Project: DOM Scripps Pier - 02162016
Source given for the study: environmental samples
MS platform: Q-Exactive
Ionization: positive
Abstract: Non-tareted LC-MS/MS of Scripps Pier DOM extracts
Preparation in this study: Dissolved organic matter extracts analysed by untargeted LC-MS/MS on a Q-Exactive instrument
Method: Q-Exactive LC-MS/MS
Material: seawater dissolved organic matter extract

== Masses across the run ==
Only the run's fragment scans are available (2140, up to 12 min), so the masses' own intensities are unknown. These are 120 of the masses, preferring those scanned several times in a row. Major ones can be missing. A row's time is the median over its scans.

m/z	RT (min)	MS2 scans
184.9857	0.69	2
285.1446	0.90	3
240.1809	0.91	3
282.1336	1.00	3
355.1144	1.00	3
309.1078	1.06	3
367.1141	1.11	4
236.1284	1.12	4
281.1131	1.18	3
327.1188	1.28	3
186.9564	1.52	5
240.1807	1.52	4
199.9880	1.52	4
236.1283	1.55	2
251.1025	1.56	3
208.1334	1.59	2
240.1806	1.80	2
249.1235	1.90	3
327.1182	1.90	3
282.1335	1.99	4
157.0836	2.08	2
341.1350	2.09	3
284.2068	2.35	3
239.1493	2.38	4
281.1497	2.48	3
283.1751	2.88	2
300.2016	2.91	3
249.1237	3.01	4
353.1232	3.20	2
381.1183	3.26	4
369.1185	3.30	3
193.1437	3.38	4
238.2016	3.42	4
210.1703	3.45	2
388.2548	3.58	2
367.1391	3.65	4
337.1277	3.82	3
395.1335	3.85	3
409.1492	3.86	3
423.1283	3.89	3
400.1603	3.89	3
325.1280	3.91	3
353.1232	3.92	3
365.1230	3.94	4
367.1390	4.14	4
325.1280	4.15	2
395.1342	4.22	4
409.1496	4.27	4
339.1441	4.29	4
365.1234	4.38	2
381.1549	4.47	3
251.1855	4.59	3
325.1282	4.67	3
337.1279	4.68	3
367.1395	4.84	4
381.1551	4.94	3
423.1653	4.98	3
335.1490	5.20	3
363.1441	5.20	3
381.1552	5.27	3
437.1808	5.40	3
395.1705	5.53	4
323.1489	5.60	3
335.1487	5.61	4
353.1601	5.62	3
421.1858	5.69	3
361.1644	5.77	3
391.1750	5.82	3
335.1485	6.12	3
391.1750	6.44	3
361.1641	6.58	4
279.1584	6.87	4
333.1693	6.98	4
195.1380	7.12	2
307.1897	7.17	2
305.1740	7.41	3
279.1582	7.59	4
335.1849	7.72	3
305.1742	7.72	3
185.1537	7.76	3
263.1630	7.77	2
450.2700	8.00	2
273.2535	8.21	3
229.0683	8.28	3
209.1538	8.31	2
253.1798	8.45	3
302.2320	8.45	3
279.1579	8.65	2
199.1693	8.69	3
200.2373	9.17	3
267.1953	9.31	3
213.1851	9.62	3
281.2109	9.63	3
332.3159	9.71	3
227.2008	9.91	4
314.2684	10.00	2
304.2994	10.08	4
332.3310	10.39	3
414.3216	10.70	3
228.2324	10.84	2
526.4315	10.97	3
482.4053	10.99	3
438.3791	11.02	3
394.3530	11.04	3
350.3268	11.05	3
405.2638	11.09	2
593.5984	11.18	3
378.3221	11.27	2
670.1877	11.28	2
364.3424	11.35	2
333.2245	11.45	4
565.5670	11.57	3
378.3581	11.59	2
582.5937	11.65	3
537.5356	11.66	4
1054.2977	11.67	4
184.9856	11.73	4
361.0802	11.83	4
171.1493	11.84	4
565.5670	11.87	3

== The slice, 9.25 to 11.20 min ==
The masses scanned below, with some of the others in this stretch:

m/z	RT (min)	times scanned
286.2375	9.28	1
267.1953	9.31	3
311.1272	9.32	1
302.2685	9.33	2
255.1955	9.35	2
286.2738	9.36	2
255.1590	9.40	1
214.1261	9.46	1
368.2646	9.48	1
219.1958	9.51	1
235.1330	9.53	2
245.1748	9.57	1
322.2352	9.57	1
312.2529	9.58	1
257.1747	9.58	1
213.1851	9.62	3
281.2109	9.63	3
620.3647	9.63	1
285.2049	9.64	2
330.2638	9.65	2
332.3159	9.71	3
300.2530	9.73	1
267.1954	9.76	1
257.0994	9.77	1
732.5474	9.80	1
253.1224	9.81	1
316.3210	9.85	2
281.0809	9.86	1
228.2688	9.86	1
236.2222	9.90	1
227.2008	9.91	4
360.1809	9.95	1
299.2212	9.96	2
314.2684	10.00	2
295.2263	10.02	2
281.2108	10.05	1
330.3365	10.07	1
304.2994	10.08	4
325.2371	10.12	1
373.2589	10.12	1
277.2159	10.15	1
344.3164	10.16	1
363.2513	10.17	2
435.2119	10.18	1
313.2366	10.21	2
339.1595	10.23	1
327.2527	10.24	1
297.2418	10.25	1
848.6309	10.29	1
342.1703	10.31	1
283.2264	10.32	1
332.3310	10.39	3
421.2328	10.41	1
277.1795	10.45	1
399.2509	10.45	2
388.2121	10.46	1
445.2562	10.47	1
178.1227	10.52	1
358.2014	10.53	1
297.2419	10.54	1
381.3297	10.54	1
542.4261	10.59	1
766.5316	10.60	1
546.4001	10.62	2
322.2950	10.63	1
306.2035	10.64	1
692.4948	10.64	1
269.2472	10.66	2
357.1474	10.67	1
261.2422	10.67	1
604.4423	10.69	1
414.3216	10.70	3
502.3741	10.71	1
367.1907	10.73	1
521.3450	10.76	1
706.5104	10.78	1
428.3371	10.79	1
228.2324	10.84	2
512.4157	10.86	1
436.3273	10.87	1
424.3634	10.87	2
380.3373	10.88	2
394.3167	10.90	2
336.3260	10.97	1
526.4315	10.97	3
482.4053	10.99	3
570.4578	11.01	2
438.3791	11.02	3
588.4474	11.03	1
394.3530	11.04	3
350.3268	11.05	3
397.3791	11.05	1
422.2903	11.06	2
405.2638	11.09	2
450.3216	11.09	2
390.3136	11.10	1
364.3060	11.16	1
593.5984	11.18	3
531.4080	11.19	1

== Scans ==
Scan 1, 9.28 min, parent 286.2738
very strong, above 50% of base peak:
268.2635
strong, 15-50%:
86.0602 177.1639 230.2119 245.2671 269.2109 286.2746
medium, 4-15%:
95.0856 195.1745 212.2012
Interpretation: C17H36NO2+; most likely C17H35NO2 as [M+H]+. No structure assigned.
Annotated peaks:
- 286.2746 precursor
- 268.2635 C17H34NO+ (loss of H2O)
- 230.2119 C13H28NO2+ (loss of C4H8)
- 212.2012 C13H26NO+ (loss of C4H10O)
- 95.0856 C7H11+
- 86.0602 C4H8NO+

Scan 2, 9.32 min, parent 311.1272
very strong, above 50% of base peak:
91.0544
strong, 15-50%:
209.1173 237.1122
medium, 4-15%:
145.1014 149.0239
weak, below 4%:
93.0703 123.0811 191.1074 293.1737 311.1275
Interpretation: The ion is C19H19O4+.
Annotated peaks:
- 311.1275 precursor
- 149.0239 C8H5O3+ (loss of C11H14O)
- 145.1014 C11H13+ (loss of C8H6O4)
- 91.0544 C7H7+

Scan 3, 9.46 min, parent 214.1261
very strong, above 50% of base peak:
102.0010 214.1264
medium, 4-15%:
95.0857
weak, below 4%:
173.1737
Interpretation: Octhilinone, CCCCCCCCn1sccc1=O; C11H19NOS, [M+H]+. No standard was run.
Chance of each structure for C11H19NOS [M+H]+:
- Octhilinone, CCCCCCCCn1sccc1=O (0.94)
- none of these (0.06)
Annotated peaks:
- 214.1264 precursor
- 102.0010 C3H4NOS+ (loss of C8H16)
- 95.0857 C7H11+ (loss of C4H9NOS)

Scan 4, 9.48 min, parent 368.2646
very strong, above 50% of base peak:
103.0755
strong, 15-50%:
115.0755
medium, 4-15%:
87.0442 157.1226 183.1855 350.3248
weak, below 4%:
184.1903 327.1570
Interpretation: C17H38NO7+; most likely C17H34O7 as [M+NH4]+. No structure assigned.
Annotated peaks:
- 157.1226 C9H17O2+
- 115.0755 C6H11O2+
- 103.0755 C5H11O2+
- 87.0442 C4H7O2+

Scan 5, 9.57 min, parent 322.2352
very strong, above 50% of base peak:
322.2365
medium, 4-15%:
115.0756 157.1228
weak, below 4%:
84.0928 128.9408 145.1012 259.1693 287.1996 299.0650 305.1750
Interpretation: Fragments with one fitting formula: 157.1228 C9H17O2+, 115.0756 C6H11O2+.

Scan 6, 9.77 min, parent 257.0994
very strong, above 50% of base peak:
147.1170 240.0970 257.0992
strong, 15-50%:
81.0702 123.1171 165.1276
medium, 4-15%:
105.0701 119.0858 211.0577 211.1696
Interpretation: C16H17OS+; most likely C16H16OS as [M+H]+. No structure assigned. This scan alone may not settle the call.
Annotated peaks:
- 257.0992 precursor
- 240.0970 C16H16S+•
- 211.0577 C14H11S+ (loss of C2H6O)
- 119.0858 C9H11+ (loss of C7H6OS)
- 105.0701 C8H9+ (loss of C8H8OS)
- 81.0702 C6H9+ (loss of C10H8OS)

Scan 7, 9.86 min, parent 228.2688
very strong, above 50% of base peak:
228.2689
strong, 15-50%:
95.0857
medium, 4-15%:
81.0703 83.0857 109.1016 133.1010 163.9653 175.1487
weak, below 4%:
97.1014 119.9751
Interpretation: Tentative composition C15H34N+.

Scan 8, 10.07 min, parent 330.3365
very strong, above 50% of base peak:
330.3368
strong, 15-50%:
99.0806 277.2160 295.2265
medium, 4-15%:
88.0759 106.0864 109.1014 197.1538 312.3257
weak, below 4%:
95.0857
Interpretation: C20H44NO2+; most likely C20H40O2 as [M+NH4]+. No structure assigned.
Annotated peaks:
- 330.3368 precursor
- 312.3257 C20H42NO+ (loss of H2O)
- 109.1014 C8H13+
- 99.0806 C6H11O+
- 95.0857 C7H11+

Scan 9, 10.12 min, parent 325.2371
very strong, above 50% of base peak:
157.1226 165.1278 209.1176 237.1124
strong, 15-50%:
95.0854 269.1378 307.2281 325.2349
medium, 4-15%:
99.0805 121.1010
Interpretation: C19H33O4+; most likely C19H32O4 as [M+H]+. No structure assigned.
Annotated peaks:
- 325.2349 precursor
- 307.2281 C19H31O3+ (loss of H2O)
- 209.1176 C12H17O3+ (loss of C7H16O)
- 165.1278 C11H17O+ (loss of C8H16O3)
- 157.1226 C9H17O2+ (loss of C10H16O2)
- 121.1010 C9H13+
- 99.0805 C6H11O+
- 95.0854 C7H11+

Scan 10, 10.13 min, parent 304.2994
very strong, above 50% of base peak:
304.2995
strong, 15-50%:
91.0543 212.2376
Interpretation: Benzododecinium, CCCCCCCCCCCC[N+](C)(C)Cc1ccccc1 or a close isomer (C21H38N, [M]+). Likely class: Benzene and substituted derivatives.
Annotated peaks:
- 304.2995 precursor
- 212.2376 C14H30N+ (loss of C7H8)
- 91.0543 C7H7+

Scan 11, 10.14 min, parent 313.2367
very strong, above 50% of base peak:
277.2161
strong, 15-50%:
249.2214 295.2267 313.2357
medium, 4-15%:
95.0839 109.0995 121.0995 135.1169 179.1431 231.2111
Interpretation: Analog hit: FA 18:2;O3 | [M+H-H2O]+ | delta +2.0157 | +H2. Ion formula C18H33O4+. The link is tentative.
Annotated peaks:
- 313.2357 precursor
- 295.2267 C18H31O3+ (loss of H2O)
- 277.2161 C18H29O2+ (loss of 2 H2O)
- 231.2111 C17H27+
- 179.1431 C12H19O+ (loss of C6H14O3)
- 135.1169 C10H15+ (loss of C8H18O4)

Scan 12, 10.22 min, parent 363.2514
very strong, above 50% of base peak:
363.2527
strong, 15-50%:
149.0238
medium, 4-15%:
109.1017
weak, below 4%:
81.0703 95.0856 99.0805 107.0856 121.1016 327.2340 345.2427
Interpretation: C22H35O4+; most likely C22H34O4 as [M+H]+. No structure assigned. This scan alone may not settle the call.
Annotated peaks:
- 363.2527 precursor
- 345.2427 C22H33O3+ (loss of H2O)
- 327.2340 C22H31O2+ (loss of 2 H2O)
- 149.0238 C8H5O3+
- 121.1016 C9H13+
- 109.1017 C8H13+
- 107.0856 C8H11+
- 99.0805 C6H11O+
- 95.0856 C7H11+
- 81.0703 C6H9+

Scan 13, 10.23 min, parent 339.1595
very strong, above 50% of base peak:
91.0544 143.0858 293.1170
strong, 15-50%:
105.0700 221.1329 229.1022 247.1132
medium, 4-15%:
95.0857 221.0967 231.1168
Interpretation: C21H23O4+; most likely C21H22O4 as [M+H]+. No structure assigned.
Annotated peaks:
- 293.1170 C19H17O3+ (loss of C2H6O)
- 247.1132 C18H15O+ (loss of C3H8O3)
- 231.1168 C18H15+ (loss of C3H8O4)
- 229.1022 C18H13+
- 221.1329 C17H17+ (loss of C4H6O4)
- 221.0967 C16H13O+ (loss of C5H10O3)
- 143.0858 C11H11+ (loss of C10H12O4)
- 105.0700 C8H9+
- 95.0857 C7H11+
- 91.0544 C7H7+

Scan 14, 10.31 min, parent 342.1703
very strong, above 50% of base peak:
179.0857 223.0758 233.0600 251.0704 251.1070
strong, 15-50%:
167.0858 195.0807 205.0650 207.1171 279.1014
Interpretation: C20H24NO4+; most likely C20H20O4 as [M+NH4]+. No structure assigned.
Chance of each structure for C20H20O4 [M+NH4]+:
- diethyl (E)-2,3-diphenylbut-2-enedioate, CCOC(=O)C(=C(C(=O)OCC)c1ccccc1)c1ccccc1 (0.50)
- diethyl 9,10-dihydrophenanthrene-4,5-dicarboxylate, CCOC(=O)c1cccc2c1-c1c(cccc1C(=O)OCC)CC2 (0.03)
- none of these (0.47)
Annotated peaks:
- 279.1014 C18H15O3+
- 251.1070 C17H15O2+ (loss of C3H9NO2)
- 223.0758 C15H11O2+ (loss of C5H13NO2)
- 207.1171 C16H15+ (loss of C4H9NO4)
- 195.0807 C14H11O+ (loss of C6H13NO3)
- 179.0857 C14H11+ (loss of C6H13NO4)
- 167.0858 C13H11+ (loss of C7H13NO4)

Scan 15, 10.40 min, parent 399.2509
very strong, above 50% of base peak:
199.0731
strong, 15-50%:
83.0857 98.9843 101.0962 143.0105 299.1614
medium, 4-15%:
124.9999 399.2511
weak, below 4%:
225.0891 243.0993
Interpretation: [M+H]+ of Tri(butoxyethyl)phosphate (C18H39O7P); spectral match. CCCCOCCOP(=O)(OCCOCCCC)OCCOCCCC.
Annotated peaks:
- 399.2511 precursor
- 299.1614 C12H28O6P+ (loss of C6H12O)
- 243.0993 C8H20O6P+ (loss of C10H20O)
- 225.0891 C8H18O5P+ (loss of C10H22O2)
- 199.0731 C6H16O5P+
- 143.0105 C2H8O5P+
- 124.9999 C2H6O4P+
- 101.0962 C6H13O+
- 98.9843 H4O4P+
- 83.0857 C6H11+

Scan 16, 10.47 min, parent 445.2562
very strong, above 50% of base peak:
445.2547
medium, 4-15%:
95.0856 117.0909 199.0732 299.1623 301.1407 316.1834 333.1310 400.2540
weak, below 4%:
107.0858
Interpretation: Tentative composition C24H38NaO6+.
Annotated peaks:
- 445.2547 precursor
- 333.1310 C16H22NaO6+ (loss of C8H16)
- 301.1407 C16H22NaO4+ (loss of C8H16O2)
- 299.1623 C17H24NaO3+ (loss of C7H14O3)
- 199.0732 C11H12NaO2+
- 117.0909 C6H13O2+
- 107.0858 C8H11+
- 95.0856 C7H11+

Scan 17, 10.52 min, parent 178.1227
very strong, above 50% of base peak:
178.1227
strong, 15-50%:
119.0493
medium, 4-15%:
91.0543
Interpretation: The ion is C11H16NO+.
Chance of each structure for C11H16NO [M]+:
- trimethyl(phenacyl)azanium, C[N+](C)(C)CC(=O)c1ccccc1 (0.15)
- (2-formylphenyl)methyl-trimethylazanium, C[N+](C)(C)Cc1ccccc1C=O (0.05)
- none of these (0.80)
Annotated peaks:
- 178.1227 precursor
- 119.0493 C8H7O+ (loss of C3H9N)
- 91.0543 C7H7+ (loss of C4H9NO)

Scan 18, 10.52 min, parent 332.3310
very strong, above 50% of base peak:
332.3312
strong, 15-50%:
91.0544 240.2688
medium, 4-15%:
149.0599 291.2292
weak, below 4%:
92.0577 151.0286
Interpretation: The ion is C23H42N+.
Annotated peaks:
- 332.3312 precursor
- 240.2688 C16H34N+ (loss of C7H8)
- 91.0544 C7H7+

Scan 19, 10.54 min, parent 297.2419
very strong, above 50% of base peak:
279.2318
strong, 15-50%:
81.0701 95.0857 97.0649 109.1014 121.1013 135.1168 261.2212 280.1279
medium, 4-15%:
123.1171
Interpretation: The ion is C18H33O3+.
Annotated peaks:
- 279.2318 C18H31O2+ (loss of H2O)
- 261.2212 C18H29O+ (loss of 2 H2O)
- 135.1168 C10H15+ (loss of C8H18O3)
- 123.1171 C9H15+ (loss of C9H18O3)
- 121.1013 C9H13+ (loss of C9H20O3)
- 109.1014 C8H13+ (loss of C10H20O3)
- 97.0649 C6H9O+
- 95.0857 C7H11+
- 81.0701 C6H9+

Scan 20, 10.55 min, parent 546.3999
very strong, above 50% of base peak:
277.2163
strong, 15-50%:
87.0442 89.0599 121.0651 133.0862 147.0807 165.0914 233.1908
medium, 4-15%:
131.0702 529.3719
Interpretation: C29H56NO8+; most likely C29H52O8 as [M+NH4]+. No structure assigned.
Annotated peaks:
- 529.3719 C29H53O8+ (loss of NH3)
- 277.2163 C18H29O2+
- 233.1908 C16H25O+
- 165.0914 C10H13O2+
- 147.0807 C10H11O+
- 131.0702 C6H11O3+
- 121.0651 C8H9O+
- 87.0442 C4H7O2+

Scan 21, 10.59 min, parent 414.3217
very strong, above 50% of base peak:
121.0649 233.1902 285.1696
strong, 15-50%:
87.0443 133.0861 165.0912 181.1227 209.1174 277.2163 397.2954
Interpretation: C23H44NO5+; most likely C23H40O5 as [M+NH4]+. No structure assigned.
Annotated peaks:
- 397.2954 C23H41O5+ (loss of NH3)
- 285.1696 C15H25O5+ (loss of C8H19N)
- 209.1174 C12H17O3+
- 181.1227 C11H17O2+
- 165.0912 C10H13O2+
- 121.0649 C8H9O+
- 87.0443 C4H7O2+

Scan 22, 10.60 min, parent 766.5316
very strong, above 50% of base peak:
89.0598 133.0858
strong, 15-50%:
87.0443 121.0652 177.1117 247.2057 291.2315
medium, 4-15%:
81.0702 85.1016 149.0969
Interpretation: [M+NH4]+ of C39H72O13; a weak lead is CCCCCCCCCc1ccc(OCCOCCOCCOCCOCCOCCOCCOCCOCCOCCOCCOCCO)cc1 or something close to it.
Chance of each structure for C39H72O13 [M+NH4]+:
- CCCCCCCCCc1ccc(OCCOCCOCCOCCOCCOCCOCCOCCOCCOCCOCCOCCO)cc1 (0.33)
- CCCCCCC(C)(C)c1ccc(OCCOCCOCCOCCOCCOCCOCCOCCOCCOCCOCCOCCO)cc1 (0.04)
- none of these (0.63)
Annotated peaks:
- 291.2315 C19H31O2+
- 247.2057 C17H27O+
- 177.1117 C8H17O4+
- 149.0969 C10H13O+
- 133.0858 C6H13O3+
- 121.0652 C8H9O+
- 89.0598 C4H9O2+
- 87.0443 C4H7O2+
- 85.1016 C6H13+
- 81.0702 C6H9+

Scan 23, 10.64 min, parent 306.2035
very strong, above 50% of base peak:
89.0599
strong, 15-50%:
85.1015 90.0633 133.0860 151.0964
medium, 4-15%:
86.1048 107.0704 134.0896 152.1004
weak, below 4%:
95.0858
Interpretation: Fragments with one fitting formula: 133.0860 C6H13O3+, 89.0599 C4H9O2+, 85.1015 C6H13+. Often a marker: 133.0860 (polyethylene glycol unit), 89.0599 (polyethylene glycol unit); isomers are possible.

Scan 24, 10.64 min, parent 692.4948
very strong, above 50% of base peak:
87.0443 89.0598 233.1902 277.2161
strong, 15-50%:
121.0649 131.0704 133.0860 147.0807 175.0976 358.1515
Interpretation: C36H70NO11+; most likely C36H66O11 as [M+NH4]+. No structure assigned.
Chance of each structure for C36H66O11 [M+NH4]+:
- CCCCCCCCCc1ccc(OCCOCCOCCOCCOCCOCCOCCOCCOCCOCCOC)cc1 (0.10)
- none of these (0.90)
Annotated peaks:
- 358.1515 C16H24NO8+
- 277.2161 C18H29O2+
- 233.1902 C16H25O+
- 175.0976 C8H15O4+
- 147.0807 C10H11O+
- 133.0860 C6H13O3+
- 131.0704 C6H11O3+
- 121.0649 C8H9O+
- 89.0598 C4H9O2+
- 87.0443 C4H7O2+

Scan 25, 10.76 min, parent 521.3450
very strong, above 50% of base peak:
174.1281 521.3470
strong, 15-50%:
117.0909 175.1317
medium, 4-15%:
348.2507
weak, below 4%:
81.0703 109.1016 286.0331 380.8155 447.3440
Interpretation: Tentative composition C28H50NaO7+. This ion alone may not settle the call.

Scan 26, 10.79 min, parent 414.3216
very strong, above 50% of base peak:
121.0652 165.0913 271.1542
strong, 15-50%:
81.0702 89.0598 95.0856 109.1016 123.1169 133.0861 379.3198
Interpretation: The ion is C23H44NO5+.
Annotated peaks:
- 271.1542 C14H23O5+ (loss of C9H21N)
- 165.0913 C10H13O2+
- 123.1169 C9H15+
- 121.0652 C8H9O+
- 109.1016 C8H13+
- 95.0856 C7H11+
- 81.0702 C6H9+

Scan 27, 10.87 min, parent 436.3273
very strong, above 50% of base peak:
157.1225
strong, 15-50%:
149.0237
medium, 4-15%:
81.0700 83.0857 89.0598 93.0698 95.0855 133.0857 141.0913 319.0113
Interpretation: Tentative composition C22H46NO7+.
Chance of each structure for C22H42O7 [M+NH4]+:
- CCCCCCC(=O)OCCOCCOCCOCCOC(=O)CCCCCC (0.35)
- none of these (0.65)
Annotated peaks:
- 157.1225 C9H17O2+
- 149.0237 C8H5O3+
- 141.0913 C8H13O2+
- 133.0857 C6H13O3+
- 95.0855 C7H11+
- 93.0698 C7H9+
- 89.0598 C4H9O2+
- 83.0857 C6H11+
- 81.0700 C6H9+

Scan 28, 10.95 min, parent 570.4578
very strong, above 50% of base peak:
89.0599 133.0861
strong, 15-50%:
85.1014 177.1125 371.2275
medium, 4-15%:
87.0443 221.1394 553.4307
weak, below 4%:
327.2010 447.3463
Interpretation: Level 3: related to the [M+NH4]+ ion of Polidocanol, CCCCCCCCCCCCOCCOCCOCCOCCOCCOCCOCCOCCOCCO, with -CH2O (-30.0106 Da). That gives C29H60O9 ([M+NH4]+). The scaffold is a hypothesis.
Annotated peaks:
- 553.4307 C29H61O9+ (loss of NH3)
- 371.2275 C16H35O9+ (loss of C13H29N)
- 327.2010 C14H31O8+
- 221.1394 C10H21O5+
- 177.1125 C8H17O4+
- 133.0861 C6H13O3+
- 89.0599 C4H9O2+
- 87.0443 C4H7O2+
- 85.1014 C6H13+

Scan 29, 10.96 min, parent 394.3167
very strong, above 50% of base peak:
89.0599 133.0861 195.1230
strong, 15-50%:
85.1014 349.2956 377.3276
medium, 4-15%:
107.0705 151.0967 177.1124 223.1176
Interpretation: C20H44NO6+; most likely C20H40O6 as [M+NH4]+. No structure assigned.
Chance of each structure for C20H40O6 [M+NH4]+:
- CCCCCCCCCCCOCCOCCOCCOCCOC=O (in silico) (0.11)
- CCCCCCCCC=COCCOCCOCCOCCOCCO (in silico) (0.03)
- none of these (0.86)
Annotated peaks:
- 349.2956 C19H41O5+ (loss of CH3NO)
- 223.1176 C9H19O6+ (loss of C11H25N)
- 195.1230 C8H19O5+ (loss of C12H25NO)
- 177.1124 C8H17O4+
- 151.0967 C6H15O4+
- 133.0861 C6H13O3+
- 107.0705 C4H11O3+
- 89.0599 C4H9O2+
- 85.1014 C6H13+

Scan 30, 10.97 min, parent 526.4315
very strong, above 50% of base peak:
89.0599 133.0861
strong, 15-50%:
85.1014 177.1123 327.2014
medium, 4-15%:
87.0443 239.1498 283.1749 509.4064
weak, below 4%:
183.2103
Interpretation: C27H60NO8+; most likely C27H56O8 as [M+NH4]+. No structure assigned.
Chance of each structure for C27H56O8 [M+NH4]+:
- CCCCCCCCCCCCCOCCOCCOCCOCCOCCOCCOCCO (0.19)
- CCCCCCCCCCCC(C)OCCOCCOCCOCCOCCOCCOCCO (in silico) (0.10)
- none of these (0.71)
Annotated peaks:
- 509.4064 C27H57O8+ (loss of NH3)
- 327.2014 C14H31O8+ (loss of C13H29N)
- 283.1749 C12H27O7+
- 239.1498 C10H23O6+
- 87.0443 C4H7O2+
- 85.1014 C6H13+

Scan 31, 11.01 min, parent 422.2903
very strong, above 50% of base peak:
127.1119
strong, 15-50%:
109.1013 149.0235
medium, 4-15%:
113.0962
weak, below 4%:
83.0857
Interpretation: Tentative composition C24H40NO5+.
Annotated peaks:
- 149.0235 C8H5O3+
- 127.1119 C8H15O+
- 113.0962 C7H13O+
- 109.1013 C8H13+

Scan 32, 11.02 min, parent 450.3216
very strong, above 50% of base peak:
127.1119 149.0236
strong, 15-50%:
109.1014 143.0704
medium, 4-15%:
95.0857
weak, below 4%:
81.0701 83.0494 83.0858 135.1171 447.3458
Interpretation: Tentative composition C26H44NO5+.
Annotated peaks:
- 149.0236 C8H5O3+
- 143.0704 C7H11O3+
- 127.1119 C8H15O+
- 109.1014 C8H13+
- 95.0857 C7H11+

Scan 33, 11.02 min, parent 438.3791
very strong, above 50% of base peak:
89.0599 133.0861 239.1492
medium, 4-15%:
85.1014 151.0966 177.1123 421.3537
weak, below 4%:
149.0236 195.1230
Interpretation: C23H52NO6+; most likely C23H48O6 as [M+NH4]+. No structure assigned.
Chance of each structure for C23H48O6 [M+NH4]+:
- 2-[2-[2-[2-(2-tridecoxyethoxy)ethoxy]ethoxy]ethoxy]ethanol, CCCCCCCCCCCCCOCCOCCOCCOCCOCCO (0.22)
- CCCCCCCCCCCC(C)OCCOCCOCCOCCOCCO (in silico) (0.05)
- none of these (0.73)
Annotated peaks:
- 421.3537 C23H49O6+ (loss of NH3)
- 239.1492 C10H23O6+ (loss of C13H29N)
- 151.0966 C6H15O4+
- 85.1014 C6H13+

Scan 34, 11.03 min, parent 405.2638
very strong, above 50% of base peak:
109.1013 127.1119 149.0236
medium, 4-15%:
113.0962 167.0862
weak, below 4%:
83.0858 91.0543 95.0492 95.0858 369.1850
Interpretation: C24H37O5+; most likely C24H36O5 as [M+H]+. No structure assigned.
Annotated peaks:
- 167.0862 C13H11+
- 149.0236 C8H5O3+
- 127.1119 C8H15O+
- 113.0962 C7H13O+
- 109.1013 C8H13+

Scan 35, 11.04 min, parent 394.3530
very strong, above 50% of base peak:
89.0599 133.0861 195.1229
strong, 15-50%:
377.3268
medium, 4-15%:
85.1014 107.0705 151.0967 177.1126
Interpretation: C21H48NO5+; most likely C21H44O5 as [M+NH4]+. No structure assigned.
Chance of each structure for C21H44O5 [M+NH4]+:
- 2-[2-[2-(2-tridecoxyethoxy)ethoxy]ethoxy]ethanol, CCCCCCCCCCCCCOCCOCCOCCOCCO (0.13)
- 2-[2-[2-(2-tridecan-7-yloxyethoxy)ethoxy]ethoxy]ethanol, CCCCCCC(CCCCCC)OCCOCCOCCOCCO (0.06)
- CCCCCCCCCCCC(C)OCCOCCOCCOCCO (in silico) (0.04)
- none of these (0.77)
Annotated peaks:
- 377.3268 C21H45O5+ (loss of NH3)
- 195.1229 C8H19O5+ (loss of C13H29N)
- 151.0967 C6H15O4+
- 107.0705 C4H11O3+
- 85.1014 C6H13+

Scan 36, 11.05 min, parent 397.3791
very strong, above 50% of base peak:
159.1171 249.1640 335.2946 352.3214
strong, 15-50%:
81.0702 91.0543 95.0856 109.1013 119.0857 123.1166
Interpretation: Losses from the precursor: C2H7N to 352.3214. Fragments with one fitting formula: 159.1171 C12H15+, 123.1166 C9H15+, 119.0857 C9H11+, 109.1013 C8H13+, 95.0856 C7H11+, 91.0543 C7H7+, 81.0702 C6H9+. Often a marker: 91.0543 (benzyl or tropylium); isomers are possible.

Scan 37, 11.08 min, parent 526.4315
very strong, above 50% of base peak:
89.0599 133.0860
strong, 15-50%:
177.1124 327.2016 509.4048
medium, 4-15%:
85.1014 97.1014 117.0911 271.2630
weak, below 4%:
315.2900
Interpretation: C27H60NO8+; most likely C27H56O8 as [M+NH4]+. No structure assigned.
Chance of each structure for C27H56O8 [M+NH4]+:
- CCCCCCCCCCCCCOCCOCCOCCOCCOCCOCCOCCO (0.19)
- CCCCCCCCCCCC(C)OCCOCCOCCOCCOCCOCCOCCO (in silico) (0.10)
- none of these (0.71)
Annotated peaks:
- 509.4048 C27H57O8+ (loss of NH3)
- 327.2016 C14H31O8+ (loss of C13H29N)
- 271.2630 C17H35O2+
- 117.0911 C6H13O2+
- 97.1014 C7H13+
- 85.1014 C6H13+

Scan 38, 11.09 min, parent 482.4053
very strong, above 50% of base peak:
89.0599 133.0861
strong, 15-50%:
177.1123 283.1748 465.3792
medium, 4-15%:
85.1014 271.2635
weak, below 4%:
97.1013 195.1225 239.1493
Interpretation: C25H56NO7+; most likely C25H52O7 as [M+NH4]+. No structure assigned.
Annotated peaks:
- 465.3792 C25H53O7+ (loss of NH3)
- 283.1748 C12H27O7+ (loss of C13H29N)
- 85.1014 C6H13+

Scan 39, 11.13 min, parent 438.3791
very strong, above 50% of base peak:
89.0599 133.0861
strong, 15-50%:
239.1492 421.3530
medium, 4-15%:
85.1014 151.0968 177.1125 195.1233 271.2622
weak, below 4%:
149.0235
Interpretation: C23H52NO6+; most likely C23H48O6 as [M+NH4]+. No structure assigned.
Annotated peaks:
- 421.3530 C23H49O6+ (loss of NH3)
- 239.1492 C10H23O6+ (loss of C13H29N)
- 195.1233 C8H19O5+
- 151.0968 C6H15O4+
- 85.1014 C6H13+

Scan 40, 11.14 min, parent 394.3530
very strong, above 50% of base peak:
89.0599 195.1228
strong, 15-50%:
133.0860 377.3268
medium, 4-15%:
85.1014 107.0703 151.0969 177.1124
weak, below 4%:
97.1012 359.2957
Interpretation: C21H48NO5+; most likely C21H44O5 as [M+NH4]+. No structure assigned.
Chance of each structure for C21H44O5 [M+NH4]+:
- 2-[2-[2-(2-tridecoxyethoxy)ethoxy]ethoxy]ethanol, CCCCCCCCCCCCCOCCOCCOCCOCCO (0.13)
- 2-[2-[2-(2-tridecan-7-yloxyethoxy)ethoxy]ethoxy]ethanol, CCCCCCC(CCCCCC)OCCOCCOCCOCCO (0.06)
- CCCCCCCCCCCC(C)OCCOCCOCCOCCO (in silico) (0.04)
- none of these (0.77)
Annotated peaks:
- 377.3268 C21H45O5+ (loss of NH3)
- 195.1228 C8H19O5+ (loss of C13H29N)
- 151.0969 C6H15O4+
- 107.0703 C4H11O3+
- 85.1014 C6H13+

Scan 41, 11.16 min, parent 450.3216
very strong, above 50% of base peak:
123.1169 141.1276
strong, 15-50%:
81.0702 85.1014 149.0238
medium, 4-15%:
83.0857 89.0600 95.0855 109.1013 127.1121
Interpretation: The ion is C26H44NO5+. Likely class: Benzene and substituted derivatives.
Annotated peaks:
- 149.0238 C8H5O3+
- 141.1276 C9H17O+
- 127.1121 C8H15O+
- 123.1169 C9H15+
- 109.1013 C8H13+
- 95.0855 C7H11+
- 85.1014 C6H13+
- 83.0857 C6H11+
- 81.0702 C6H9+

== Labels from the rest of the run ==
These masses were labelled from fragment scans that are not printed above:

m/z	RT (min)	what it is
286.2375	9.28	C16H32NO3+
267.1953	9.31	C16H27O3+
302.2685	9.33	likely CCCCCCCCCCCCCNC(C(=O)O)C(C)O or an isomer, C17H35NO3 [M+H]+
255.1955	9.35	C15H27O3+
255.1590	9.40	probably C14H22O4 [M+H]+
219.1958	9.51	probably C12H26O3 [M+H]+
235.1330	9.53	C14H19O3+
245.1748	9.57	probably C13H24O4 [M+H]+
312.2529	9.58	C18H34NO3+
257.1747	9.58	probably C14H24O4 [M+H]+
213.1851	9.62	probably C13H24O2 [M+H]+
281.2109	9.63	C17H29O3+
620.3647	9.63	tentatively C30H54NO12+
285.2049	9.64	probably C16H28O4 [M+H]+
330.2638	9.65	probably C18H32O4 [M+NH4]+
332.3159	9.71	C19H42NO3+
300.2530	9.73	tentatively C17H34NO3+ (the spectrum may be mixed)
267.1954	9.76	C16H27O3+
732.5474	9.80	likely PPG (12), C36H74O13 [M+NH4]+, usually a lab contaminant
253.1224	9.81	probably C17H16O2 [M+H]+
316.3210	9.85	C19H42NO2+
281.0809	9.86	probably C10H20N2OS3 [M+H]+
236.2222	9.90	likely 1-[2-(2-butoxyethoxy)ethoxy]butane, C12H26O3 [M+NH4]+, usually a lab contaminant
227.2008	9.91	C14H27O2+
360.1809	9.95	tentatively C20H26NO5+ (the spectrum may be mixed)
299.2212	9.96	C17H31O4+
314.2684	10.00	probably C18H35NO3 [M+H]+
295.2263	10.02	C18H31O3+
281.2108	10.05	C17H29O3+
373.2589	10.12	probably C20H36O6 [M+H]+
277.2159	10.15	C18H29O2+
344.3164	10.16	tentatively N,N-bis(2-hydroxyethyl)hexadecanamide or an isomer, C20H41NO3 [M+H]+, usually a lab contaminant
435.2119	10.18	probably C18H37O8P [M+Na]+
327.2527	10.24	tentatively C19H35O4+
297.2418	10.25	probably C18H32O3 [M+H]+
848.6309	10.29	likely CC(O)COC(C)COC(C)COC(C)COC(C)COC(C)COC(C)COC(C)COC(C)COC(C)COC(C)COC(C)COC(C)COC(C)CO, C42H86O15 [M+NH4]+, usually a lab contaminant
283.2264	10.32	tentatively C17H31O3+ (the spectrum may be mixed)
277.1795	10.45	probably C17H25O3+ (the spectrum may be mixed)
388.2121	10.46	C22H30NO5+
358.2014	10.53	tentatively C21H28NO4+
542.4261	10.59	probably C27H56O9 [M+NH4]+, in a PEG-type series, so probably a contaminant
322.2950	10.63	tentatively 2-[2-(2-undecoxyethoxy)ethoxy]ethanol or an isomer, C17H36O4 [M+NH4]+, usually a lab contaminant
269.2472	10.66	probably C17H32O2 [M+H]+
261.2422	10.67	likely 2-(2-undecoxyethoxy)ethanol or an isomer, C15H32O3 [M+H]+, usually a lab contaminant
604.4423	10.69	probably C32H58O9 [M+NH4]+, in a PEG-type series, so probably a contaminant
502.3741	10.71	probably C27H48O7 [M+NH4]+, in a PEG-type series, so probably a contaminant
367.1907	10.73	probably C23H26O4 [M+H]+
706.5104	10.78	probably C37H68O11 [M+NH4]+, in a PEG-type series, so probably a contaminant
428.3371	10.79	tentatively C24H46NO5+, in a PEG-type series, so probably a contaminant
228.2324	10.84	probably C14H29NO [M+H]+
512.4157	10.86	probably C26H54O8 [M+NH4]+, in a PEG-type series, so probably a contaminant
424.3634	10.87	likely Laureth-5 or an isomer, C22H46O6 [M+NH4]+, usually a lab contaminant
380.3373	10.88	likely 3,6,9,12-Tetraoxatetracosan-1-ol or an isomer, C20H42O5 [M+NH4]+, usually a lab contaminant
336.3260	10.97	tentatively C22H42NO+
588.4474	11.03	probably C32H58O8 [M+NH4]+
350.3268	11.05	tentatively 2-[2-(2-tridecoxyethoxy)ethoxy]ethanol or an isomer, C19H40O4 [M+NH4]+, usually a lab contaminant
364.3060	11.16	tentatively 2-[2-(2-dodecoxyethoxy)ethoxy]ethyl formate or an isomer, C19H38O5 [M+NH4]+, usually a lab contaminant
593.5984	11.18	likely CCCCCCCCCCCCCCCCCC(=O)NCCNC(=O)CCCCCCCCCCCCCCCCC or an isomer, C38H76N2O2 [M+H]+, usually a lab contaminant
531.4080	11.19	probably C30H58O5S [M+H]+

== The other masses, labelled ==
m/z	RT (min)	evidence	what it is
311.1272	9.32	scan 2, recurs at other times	C19H19O4+ (perhaps background, or a peak's tail)
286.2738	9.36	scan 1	probably C17H35NO2 [M+H]+
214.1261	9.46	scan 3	Octhilinone, C11H19NOS [M+H]+, usually a lab contaminant
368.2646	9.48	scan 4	probably C17H34O7 [M+NH4]+
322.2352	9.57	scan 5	unknown
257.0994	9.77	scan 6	probably C16H16OS [M+H]+
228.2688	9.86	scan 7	tentatively C15H34N+
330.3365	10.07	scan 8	probably C20H40O2 [M+NH4]+
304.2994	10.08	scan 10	Benzododecinium or an isomer, C21H38N [M]+, usually a lab contaminant
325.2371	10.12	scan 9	probably C19H32O4 [M+H]+
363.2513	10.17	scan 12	probably C22H34O4 [M+H]+
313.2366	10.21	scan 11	C18H33O4+
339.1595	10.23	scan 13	probably C21H22O4 [M+H]+
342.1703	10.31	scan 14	probably C20H20O4 [M+NH4]+
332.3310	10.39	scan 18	C23H42N+
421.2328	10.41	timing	probably [M+Na]+ of the molecule that gives 399.2509 (putatively Tri(butoxyethyl)phosphate), usually a lab contaminant
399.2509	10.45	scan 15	putatively Tri(butoxyethyl)phosphate, C18H39O7P [M+H]+, usually a lab contaminant
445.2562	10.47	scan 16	tentatively C24H38NaO6+
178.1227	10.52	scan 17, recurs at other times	C11H16NO+ (perhaps background, or a peak's tail)
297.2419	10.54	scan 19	C18H33O3+
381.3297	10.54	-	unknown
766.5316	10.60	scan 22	tentatively CCCCCCCCCc1ccc(OCCOCCOCCOCCOCCOCCOCCOCCOCCOCCOCCOCCO)cc1 or an isomer, C39H72O13 [M+NH4]+, usually a lab contaminant
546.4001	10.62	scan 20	probably C29H52O8 [M+NH4]+, in a PEG-type series, so probably a contaminant
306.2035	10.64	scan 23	unknown
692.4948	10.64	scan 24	probably C36H66O11 [M+NH4]+, in a PEG-type series, so probably a contaminant
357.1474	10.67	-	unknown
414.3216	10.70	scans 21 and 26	probably C23H40O5 [M+NH4]+, in a PEG-type series, so probably a contaminant
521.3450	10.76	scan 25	tentatively C28H50NaO7+
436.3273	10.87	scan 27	tentatively C22H46NO7+
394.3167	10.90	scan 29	probably C20H40O6 [M+NH4]+, in a PEG-type series, so probably a contaminant
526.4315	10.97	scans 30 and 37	probably C27H56O8 [M+NH4]+, in a PEG-type series, so probably a contaminant
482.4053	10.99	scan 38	probably C25H52O7 [M+NH4]+, in a PEG-type series, so probably a contaminant
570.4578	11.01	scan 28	probably C29H60O9 [M+NH4]+, in a PEG-type series, so probably a contaminant
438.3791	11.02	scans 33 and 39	probably C23H48O6 [M+NH4]+, in a PEG-type series, so probably a contaminant
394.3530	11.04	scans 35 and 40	probably C21H44O5 [M+NH4]+, in a PEG-type series, so probably a contaminant
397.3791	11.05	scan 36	unknown
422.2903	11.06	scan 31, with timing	probably [M+NH4]+ of the molecule that gives 405.2638 (C24H36O5)
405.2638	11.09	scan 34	probably C24H36O5 [M+H]+
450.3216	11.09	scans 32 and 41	tentatively C26H44NO5+
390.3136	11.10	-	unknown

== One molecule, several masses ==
- At 10.45 min, 2 masses probably come from one molecule, putatively Tri(butoxyethyl)phosphate (C18H39O7P), usually a lab contaminant: 399.2509 [M+H]+ and 421.2328 [M+Na]+.
- At 11.09 min, 2 masses probably come from one molecule, C24H36O5: 405.2638 [M+H]+ and 422.2903 [M+NH4]+.